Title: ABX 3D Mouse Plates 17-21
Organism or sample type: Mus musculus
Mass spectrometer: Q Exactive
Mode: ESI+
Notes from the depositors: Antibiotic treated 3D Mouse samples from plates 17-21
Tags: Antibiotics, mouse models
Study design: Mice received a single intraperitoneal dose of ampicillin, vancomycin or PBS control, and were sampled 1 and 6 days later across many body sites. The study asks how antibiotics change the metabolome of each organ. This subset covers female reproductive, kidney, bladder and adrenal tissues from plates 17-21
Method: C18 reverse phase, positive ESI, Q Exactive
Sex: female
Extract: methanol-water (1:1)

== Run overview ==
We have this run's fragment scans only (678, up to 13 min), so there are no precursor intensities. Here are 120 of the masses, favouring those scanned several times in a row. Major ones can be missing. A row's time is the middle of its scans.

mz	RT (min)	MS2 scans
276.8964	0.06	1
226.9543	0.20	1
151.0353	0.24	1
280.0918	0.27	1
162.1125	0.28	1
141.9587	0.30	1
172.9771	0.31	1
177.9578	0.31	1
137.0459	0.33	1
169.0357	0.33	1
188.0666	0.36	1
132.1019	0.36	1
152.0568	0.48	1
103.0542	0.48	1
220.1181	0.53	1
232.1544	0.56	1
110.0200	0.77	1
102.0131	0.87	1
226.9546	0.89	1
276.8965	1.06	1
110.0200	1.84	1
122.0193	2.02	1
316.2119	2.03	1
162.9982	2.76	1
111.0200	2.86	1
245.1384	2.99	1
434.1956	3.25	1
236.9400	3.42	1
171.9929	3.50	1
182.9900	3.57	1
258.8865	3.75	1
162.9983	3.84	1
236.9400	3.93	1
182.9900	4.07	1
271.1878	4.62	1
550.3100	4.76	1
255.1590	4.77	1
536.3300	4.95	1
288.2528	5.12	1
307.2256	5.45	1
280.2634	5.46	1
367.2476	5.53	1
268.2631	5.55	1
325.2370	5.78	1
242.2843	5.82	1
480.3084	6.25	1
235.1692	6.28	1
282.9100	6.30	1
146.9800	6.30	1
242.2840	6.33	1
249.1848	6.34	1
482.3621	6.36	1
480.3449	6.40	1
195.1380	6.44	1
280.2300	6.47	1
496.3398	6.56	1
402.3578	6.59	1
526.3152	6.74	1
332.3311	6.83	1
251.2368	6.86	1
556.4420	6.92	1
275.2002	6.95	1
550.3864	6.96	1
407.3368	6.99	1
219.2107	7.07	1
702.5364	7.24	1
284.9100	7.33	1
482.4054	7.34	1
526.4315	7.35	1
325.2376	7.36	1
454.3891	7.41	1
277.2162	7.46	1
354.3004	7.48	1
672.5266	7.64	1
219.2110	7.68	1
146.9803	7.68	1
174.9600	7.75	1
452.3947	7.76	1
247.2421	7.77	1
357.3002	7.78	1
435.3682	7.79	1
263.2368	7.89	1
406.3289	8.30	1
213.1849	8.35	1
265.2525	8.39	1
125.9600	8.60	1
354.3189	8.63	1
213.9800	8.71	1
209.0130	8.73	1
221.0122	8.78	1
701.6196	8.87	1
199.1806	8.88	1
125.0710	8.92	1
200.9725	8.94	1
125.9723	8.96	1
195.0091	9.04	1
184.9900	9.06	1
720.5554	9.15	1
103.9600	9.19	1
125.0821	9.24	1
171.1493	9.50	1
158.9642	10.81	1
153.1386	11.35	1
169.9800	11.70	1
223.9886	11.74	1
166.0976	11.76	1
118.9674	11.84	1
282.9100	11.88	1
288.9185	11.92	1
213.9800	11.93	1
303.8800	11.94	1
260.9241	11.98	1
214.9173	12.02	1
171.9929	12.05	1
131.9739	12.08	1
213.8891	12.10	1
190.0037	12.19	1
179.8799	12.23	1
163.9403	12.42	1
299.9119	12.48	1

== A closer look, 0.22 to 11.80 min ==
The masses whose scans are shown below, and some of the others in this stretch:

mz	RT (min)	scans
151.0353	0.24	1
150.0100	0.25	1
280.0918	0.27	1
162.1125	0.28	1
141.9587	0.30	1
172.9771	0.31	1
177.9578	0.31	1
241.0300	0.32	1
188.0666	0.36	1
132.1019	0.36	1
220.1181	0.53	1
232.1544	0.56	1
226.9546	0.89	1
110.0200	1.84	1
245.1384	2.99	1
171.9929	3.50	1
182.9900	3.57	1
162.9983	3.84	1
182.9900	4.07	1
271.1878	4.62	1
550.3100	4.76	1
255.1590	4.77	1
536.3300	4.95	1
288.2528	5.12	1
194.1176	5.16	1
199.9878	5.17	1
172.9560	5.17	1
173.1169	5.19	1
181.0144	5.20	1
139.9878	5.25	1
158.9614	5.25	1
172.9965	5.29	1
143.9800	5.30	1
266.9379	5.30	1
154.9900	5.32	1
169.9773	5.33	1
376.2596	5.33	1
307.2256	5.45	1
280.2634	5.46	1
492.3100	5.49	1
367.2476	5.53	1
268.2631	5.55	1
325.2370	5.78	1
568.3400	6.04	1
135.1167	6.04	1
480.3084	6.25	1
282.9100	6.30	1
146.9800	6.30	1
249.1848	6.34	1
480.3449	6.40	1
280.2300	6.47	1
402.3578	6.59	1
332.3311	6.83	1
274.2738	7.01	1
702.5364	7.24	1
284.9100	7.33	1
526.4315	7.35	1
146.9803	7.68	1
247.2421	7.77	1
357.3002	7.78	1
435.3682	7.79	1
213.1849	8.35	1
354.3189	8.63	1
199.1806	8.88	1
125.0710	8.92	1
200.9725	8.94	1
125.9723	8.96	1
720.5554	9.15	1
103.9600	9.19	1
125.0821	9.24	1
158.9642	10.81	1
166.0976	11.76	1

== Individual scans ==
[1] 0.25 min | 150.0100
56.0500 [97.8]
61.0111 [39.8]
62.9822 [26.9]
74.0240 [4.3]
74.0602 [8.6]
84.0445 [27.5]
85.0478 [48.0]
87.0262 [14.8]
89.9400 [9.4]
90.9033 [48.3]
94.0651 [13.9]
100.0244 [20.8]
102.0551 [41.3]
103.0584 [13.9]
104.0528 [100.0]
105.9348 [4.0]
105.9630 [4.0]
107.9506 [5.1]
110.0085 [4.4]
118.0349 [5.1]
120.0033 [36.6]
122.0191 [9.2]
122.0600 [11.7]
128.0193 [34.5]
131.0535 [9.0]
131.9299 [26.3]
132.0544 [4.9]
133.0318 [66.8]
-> No formula scored well. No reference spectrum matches.

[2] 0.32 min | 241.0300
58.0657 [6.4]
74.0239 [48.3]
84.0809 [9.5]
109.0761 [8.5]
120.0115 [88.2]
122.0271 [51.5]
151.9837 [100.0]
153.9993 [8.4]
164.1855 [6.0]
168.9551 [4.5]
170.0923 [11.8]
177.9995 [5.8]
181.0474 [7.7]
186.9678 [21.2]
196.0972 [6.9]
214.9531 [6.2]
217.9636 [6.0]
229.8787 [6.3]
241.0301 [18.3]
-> [M+H]+ of C6H12N2O4S2, probably Cystine, NC(CSSCC(N)C(=O)O)C(=O)O. (p = 0.88). Likely class: Carboxylic acids and derivatives.
Peak assignments:
m/z 241.0301 precursor
m/z 177.9995 C5H8NO2S2+ loss of CH5NO2
m/z 153.9993 C3H8NO2S2+ loss of C3H5NO2
m/z 151.9837 C3H6NO2S2+ loss of C3H7NO2
m/z 122.0271 C3H8NO2S+
m/z 120.0115 C3H6NO2S+
m/z 109.0761 C6H9N2+
m/z 84.0809 C5H10N+
m/z 74.0239 C2H4NO2+
m/z 58.0657 C3H8N+
Ranked candidates for C6H12N2O4S2 [M+H]+:
Cystine, NC(CSSCC(N)C(=O)O)C(=O)O: 0.88
something else: 0.12

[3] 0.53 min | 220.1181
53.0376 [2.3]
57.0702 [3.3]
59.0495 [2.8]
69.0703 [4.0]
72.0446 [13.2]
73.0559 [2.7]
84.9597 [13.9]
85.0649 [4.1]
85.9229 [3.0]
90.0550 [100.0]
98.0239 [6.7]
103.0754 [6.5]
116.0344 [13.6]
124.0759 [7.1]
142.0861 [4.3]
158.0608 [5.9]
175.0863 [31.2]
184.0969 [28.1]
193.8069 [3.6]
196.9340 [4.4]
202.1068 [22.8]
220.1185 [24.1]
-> [M+H]+ of C9H17NO5, probably pantothenic acid, CC(C)(CO)C(O)C(=O)NCCC(=O)O. (p = 0.88).
Peak assignments:
m/z 220.1185 precursor
m/z 202.1068 C9H16NO4+ loss of H2O
m/z 184.0969 C9H14NO3+ loss of 2 H2O
m/z 142.0861 C7H12NO2+ loss of C2H6O3
m/z 124.0759 C7H10NO+
m/z 116.0344 C4H6NO3+
m/z 103.0754 C5H11O2+
m/z 98.0239 C4H4NO2+
m/z 90.0550 C3H8NO2+
m/z 85.0649 C5H9O+
m/z 72.0446 C3H6NO+
Ranked candidates for C9H17NO5 [M+H]+:
pantothenic acid, CC(C)(CO)C(O)C(=O)NCCC(=O)O: 0.88
something else: 0.12

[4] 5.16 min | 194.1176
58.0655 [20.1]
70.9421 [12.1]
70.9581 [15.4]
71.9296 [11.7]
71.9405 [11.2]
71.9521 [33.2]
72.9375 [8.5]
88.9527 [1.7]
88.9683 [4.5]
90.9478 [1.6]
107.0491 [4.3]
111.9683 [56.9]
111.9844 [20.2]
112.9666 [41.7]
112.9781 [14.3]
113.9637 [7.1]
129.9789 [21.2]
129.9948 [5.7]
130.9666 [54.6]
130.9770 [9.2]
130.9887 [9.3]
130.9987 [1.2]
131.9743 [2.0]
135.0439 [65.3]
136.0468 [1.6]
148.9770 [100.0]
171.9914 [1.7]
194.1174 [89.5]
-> Composition C11H16NO2+; not identified further. Much of the strong signal is not assigned to this ion.

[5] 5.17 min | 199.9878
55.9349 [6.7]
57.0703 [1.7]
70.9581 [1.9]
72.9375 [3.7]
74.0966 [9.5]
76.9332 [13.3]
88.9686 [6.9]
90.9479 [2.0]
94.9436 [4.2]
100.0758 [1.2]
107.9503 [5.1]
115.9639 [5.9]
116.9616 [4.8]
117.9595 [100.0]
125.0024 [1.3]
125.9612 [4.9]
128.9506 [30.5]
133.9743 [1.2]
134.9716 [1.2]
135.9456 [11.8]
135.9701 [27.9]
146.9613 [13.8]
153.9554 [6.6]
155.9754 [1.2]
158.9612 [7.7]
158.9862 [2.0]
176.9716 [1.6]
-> Likely inorganic or metal-containing ion. (p = 0.80)

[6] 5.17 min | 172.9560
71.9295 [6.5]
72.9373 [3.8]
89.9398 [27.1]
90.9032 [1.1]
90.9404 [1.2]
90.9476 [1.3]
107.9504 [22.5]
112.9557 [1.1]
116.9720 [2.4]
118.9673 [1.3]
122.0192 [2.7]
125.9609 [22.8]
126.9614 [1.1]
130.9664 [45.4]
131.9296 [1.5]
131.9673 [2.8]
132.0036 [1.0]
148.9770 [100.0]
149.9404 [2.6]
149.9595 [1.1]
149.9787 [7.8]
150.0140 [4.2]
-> Likely inorganic or metal-containing ion. (p = 0.80)

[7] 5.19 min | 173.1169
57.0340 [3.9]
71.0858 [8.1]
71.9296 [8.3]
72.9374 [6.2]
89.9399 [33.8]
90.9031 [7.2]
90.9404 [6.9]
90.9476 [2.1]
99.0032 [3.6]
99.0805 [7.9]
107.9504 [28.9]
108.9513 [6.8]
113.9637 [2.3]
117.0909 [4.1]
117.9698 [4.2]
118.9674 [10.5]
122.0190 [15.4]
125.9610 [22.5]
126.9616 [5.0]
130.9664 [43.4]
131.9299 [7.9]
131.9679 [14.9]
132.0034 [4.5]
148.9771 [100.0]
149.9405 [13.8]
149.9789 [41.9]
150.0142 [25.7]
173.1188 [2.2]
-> Tentative composition C9H17O3+. This scan alone may not settle the call. Much of the strong signal is not assigned to this ion.

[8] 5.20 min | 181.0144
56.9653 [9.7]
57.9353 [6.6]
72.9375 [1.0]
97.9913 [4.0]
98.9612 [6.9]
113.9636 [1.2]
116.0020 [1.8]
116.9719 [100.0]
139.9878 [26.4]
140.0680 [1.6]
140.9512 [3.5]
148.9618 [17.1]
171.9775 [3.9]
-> Likely inorganic or metal-containing ion. (p = 0.80)

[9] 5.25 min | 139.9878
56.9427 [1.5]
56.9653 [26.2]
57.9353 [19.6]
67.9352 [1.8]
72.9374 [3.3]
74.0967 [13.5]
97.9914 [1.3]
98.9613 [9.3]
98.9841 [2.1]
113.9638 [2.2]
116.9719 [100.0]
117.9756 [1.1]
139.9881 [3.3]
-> Likely inorganic or metal-containing ion. (p = 0.80)

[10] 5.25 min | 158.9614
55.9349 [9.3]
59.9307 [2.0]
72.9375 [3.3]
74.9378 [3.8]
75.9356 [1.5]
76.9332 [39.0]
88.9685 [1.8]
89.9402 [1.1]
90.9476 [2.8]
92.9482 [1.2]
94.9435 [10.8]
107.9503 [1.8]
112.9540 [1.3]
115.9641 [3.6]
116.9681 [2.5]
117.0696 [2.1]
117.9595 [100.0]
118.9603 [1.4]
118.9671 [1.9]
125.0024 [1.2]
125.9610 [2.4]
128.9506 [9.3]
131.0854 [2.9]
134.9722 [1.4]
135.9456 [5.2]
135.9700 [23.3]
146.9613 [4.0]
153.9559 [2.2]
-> Likely salt cluster ion. (p = 0.80)

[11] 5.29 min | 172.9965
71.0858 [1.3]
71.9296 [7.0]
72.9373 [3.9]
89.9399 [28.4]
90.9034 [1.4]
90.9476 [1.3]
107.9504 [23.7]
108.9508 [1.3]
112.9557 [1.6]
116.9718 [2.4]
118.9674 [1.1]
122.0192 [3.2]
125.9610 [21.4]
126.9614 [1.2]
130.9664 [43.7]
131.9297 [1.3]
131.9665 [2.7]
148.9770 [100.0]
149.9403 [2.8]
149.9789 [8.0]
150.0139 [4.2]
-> Likely inorganic or metal-containing ion. (p = 0.80)

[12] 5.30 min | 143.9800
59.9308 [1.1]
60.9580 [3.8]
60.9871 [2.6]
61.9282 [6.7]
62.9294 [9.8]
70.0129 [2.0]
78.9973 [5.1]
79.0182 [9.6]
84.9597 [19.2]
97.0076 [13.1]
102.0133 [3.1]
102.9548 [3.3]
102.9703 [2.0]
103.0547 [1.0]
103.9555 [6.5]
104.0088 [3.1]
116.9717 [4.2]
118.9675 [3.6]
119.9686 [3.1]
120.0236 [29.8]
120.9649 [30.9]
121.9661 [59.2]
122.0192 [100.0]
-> Likely inorganic or metal-containing ion. (p = 0.80)

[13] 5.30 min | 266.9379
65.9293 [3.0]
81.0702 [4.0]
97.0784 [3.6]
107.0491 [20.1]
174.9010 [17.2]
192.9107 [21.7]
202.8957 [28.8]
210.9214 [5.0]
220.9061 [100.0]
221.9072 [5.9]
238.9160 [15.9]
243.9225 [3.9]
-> Likely inorganic or metal-containing ion. (p = 0.80)

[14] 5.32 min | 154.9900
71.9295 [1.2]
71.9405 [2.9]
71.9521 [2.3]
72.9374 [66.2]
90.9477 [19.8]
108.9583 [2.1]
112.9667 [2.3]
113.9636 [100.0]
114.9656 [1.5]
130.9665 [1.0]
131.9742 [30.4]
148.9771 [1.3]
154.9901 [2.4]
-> Likely inorganic or metal-containing ion. (p = 0.80)

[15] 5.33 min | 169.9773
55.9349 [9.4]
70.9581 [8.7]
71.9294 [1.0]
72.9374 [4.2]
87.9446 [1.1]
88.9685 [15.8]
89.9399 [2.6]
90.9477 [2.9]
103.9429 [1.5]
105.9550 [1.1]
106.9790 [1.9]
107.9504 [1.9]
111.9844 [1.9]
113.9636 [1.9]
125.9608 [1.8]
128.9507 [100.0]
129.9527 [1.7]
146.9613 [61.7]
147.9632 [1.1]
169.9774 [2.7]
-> Likely inorganic or metal-containing ion. (p = 0.80)

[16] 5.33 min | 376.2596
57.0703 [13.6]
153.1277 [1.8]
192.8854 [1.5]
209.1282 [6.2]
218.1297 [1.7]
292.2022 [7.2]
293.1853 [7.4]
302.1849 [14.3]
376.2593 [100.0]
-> Composition C21H34N3O3+; not identified further. (p = 0.93).
Peak assignments:
m/z 376.2593 precursor
m/z 293.1853 C16H25N2O3+ loss of C5H9N
m/z 292.2022 C16H26N3O2+ loss of C5H8O
m/z 218.1297 C12H16N3O+
m/z 209.1282 C11H17N2O2+
m/z 153.1277 C10H17O+
m/z 57.0703 C4H9+

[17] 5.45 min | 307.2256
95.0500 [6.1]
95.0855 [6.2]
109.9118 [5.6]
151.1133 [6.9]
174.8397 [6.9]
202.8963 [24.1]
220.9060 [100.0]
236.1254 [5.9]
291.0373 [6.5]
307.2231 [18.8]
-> Tentative composition C19H31O3+. This scan alone may not settle the call. Much of the strong signal is not assigned to this ion.

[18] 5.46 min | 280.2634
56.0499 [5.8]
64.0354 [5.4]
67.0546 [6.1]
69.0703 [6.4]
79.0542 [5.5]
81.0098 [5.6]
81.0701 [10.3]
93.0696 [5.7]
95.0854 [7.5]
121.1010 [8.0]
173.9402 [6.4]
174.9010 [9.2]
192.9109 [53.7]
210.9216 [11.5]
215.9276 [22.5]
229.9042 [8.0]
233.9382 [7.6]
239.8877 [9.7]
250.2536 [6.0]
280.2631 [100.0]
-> Composition C18H34NO+; not identified further. This scan alone may not settle the call.

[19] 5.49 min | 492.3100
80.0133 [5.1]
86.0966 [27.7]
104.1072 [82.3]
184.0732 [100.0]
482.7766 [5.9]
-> Lipid: LPC 16:2 (C24H46NO7P, [M+H]+).
Peak assignments:
m/z 184.0732 C5H15NO4P+
m/z 104.1072 C5H14NO+
m/z 86.0966 C5H12N+
m/z 80.0133 C4H2NO+

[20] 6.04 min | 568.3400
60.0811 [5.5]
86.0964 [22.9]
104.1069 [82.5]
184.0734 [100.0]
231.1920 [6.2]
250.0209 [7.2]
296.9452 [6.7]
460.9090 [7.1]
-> LPC 22:6, C30H50NO7P, [M+H]+; lysophosphatidylcholine by its class-specific fragments.
Peak assignments:
m/z 184.0734 C5H15NO4P+
m/z 104.1069 C5H14NO+
m/z 86.0964 C5H12N+
m/z 60.0811 C3H10N+

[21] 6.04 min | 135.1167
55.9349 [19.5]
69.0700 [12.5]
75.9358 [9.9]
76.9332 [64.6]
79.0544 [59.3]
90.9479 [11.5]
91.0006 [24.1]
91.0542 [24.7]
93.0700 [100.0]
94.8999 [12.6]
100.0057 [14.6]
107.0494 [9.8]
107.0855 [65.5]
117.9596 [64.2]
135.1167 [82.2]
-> Composition C10H15+; not identified further. Possibly formed in the source. (p = 1.00).
Peak assignments:
m/z 135.1167 precursor
m/z 107.0855 C8H11+ loss of C2H4
m/z 93.0700 C7H9+ loss of C3H6
m/z 91.0542 C7H7+ loss of C3H8
m/z 79.0544 C6H7+ loss of C4H8
m/z 69.0700 C5H9+ loss of C5H6

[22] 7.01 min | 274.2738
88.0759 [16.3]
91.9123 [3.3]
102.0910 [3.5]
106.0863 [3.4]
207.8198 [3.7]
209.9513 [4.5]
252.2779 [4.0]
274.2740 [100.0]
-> Composition C16H36NO2+; not identified further. (p = 1.00).
Peak assignments:
m/z 274.2740 precursor
m/z 106.0863 C4H12NO2+
m/z 102.0910 C5H12NO+
m/z 88.0759 C4H10NO+

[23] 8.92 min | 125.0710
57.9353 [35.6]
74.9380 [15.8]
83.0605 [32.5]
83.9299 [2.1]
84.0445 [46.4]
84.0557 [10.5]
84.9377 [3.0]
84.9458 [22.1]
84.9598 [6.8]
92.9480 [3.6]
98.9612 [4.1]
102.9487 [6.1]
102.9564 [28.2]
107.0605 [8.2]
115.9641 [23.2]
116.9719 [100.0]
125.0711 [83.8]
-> Composition C6H9N2O+; not identified further.

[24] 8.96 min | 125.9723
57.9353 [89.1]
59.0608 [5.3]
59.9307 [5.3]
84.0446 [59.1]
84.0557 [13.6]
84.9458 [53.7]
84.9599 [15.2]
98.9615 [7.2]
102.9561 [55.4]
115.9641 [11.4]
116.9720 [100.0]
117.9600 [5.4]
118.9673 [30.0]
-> Likely inorganic or metal-containing ion. (p = 0.80)

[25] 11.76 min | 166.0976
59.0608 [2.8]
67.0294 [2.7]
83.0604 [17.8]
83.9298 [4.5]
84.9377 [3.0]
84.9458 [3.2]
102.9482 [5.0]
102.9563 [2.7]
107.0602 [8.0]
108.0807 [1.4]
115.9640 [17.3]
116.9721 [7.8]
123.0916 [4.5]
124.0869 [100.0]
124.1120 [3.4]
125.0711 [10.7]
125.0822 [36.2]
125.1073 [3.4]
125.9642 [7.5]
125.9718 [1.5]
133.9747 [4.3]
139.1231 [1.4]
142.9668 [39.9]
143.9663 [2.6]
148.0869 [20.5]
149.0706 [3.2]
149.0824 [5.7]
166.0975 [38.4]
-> C8H12N3O+; most likely C8H11N3O as [M+H]+. No structure assigned. (p = 0.96).
Peak assignments:
m/z 166.0975 precursor
m/z 148.0869 C8H10N3+ loss of H2O
m/z 125.0711 C6H9N2O+ loss of C2H3N
m/z 124.0869 C6H10N3+ loss of C2H2O
m/z 123.0916 C7H11N2+ loss of HNCO
m/z 107.0602 C6H7N2+ loss of C2H5NO
m/z 83.0604 C4H7N2+ loss of C4H5NO

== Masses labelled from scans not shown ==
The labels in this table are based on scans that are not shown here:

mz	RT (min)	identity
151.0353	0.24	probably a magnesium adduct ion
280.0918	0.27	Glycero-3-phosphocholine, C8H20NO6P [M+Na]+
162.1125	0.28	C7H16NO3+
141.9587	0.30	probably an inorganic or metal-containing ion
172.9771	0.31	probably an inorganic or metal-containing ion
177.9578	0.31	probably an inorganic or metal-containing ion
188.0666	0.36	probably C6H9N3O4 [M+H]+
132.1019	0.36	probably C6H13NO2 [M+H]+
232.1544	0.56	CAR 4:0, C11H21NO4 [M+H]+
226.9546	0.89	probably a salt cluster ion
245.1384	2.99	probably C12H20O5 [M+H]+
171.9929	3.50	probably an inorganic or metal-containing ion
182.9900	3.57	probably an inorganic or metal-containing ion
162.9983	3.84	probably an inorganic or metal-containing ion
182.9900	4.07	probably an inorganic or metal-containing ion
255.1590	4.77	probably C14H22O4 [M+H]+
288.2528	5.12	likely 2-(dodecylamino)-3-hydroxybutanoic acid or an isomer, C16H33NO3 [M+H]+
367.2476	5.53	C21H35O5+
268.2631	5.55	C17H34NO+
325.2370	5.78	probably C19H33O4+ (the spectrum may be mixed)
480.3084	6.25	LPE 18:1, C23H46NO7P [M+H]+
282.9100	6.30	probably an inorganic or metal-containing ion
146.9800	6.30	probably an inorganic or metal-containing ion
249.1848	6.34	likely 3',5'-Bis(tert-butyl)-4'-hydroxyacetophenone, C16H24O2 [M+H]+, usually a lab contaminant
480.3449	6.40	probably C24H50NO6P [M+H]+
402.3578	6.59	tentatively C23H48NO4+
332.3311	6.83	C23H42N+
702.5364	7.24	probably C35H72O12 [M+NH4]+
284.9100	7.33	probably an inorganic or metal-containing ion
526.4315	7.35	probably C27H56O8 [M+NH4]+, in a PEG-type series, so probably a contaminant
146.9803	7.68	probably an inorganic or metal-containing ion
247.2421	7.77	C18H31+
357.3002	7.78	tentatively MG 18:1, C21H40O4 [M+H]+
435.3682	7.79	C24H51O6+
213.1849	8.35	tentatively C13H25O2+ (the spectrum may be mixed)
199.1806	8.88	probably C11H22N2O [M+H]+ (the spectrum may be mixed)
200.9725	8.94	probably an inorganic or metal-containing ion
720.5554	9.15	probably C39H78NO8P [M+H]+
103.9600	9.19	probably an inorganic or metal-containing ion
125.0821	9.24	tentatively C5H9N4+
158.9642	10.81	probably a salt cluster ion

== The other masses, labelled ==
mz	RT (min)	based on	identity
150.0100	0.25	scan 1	not assigned
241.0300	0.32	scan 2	likely Cystine, C6H12N2O4S2 [M+H]+
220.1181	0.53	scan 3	likely pantothenic acid, C9H17NO5 [M+H]+
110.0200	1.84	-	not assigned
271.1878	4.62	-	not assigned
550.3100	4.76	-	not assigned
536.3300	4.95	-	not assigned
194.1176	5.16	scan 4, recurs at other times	probably C11H16NO2+ (the spectrum may be mixed) (perhaps background, or a peak's tail)
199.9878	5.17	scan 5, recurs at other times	probably an inorganic or metal-containing ion (perhaps background, or a peak's tail)
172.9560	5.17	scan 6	probably an inorganic or metal-containing ion
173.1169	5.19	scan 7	tentatively C9H17O3+ (the spectrum may be mixed)
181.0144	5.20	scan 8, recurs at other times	probably an inorganic or metal-containing ion (perhaps background, or a peak's tail)
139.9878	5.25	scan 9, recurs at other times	probably an inorganic or metal-containing ion (perhaps background, or a peak's tail)
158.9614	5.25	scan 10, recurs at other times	probably a salt cluster ion (perhaps background, or a peak's tail)
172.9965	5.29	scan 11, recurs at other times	probably an inorganic or metal-containing ion (perhaps background, or a peak's tail)
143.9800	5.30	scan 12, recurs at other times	probably an inorganic or metal-containing ion (perhaps background, or a peak's tail)
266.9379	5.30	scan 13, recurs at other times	probably an inorganic or metal-containing ion (perhaps background, or a peak's tail)
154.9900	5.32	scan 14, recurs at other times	probably an inorganic or metal-containing ion (perhaps background, or a peak's tail)
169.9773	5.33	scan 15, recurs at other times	probably an inorganic or metal-containing ion (perhaps background, or a peak's tail)
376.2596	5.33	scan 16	C21H34N3O3+
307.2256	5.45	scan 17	tentatively C19H31O3+ (the spectrum may be mixed)
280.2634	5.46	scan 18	probably C18H34NO+
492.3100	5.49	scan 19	LPC 16:2, C24H46NO7P [M+H]+
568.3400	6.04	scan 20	LPC 22:6, C30H50NO7P [M+H]+
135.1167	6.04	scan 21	C10H15+
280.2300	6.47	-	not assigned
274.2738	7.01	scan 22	C16H36NO2+
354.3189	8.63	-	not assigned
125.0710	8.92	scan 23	probably C6H9N2O+
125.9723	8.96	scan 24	probably an inorganic or metal-containing ion
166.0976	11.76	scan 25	probably C8H11N3O [M+H]+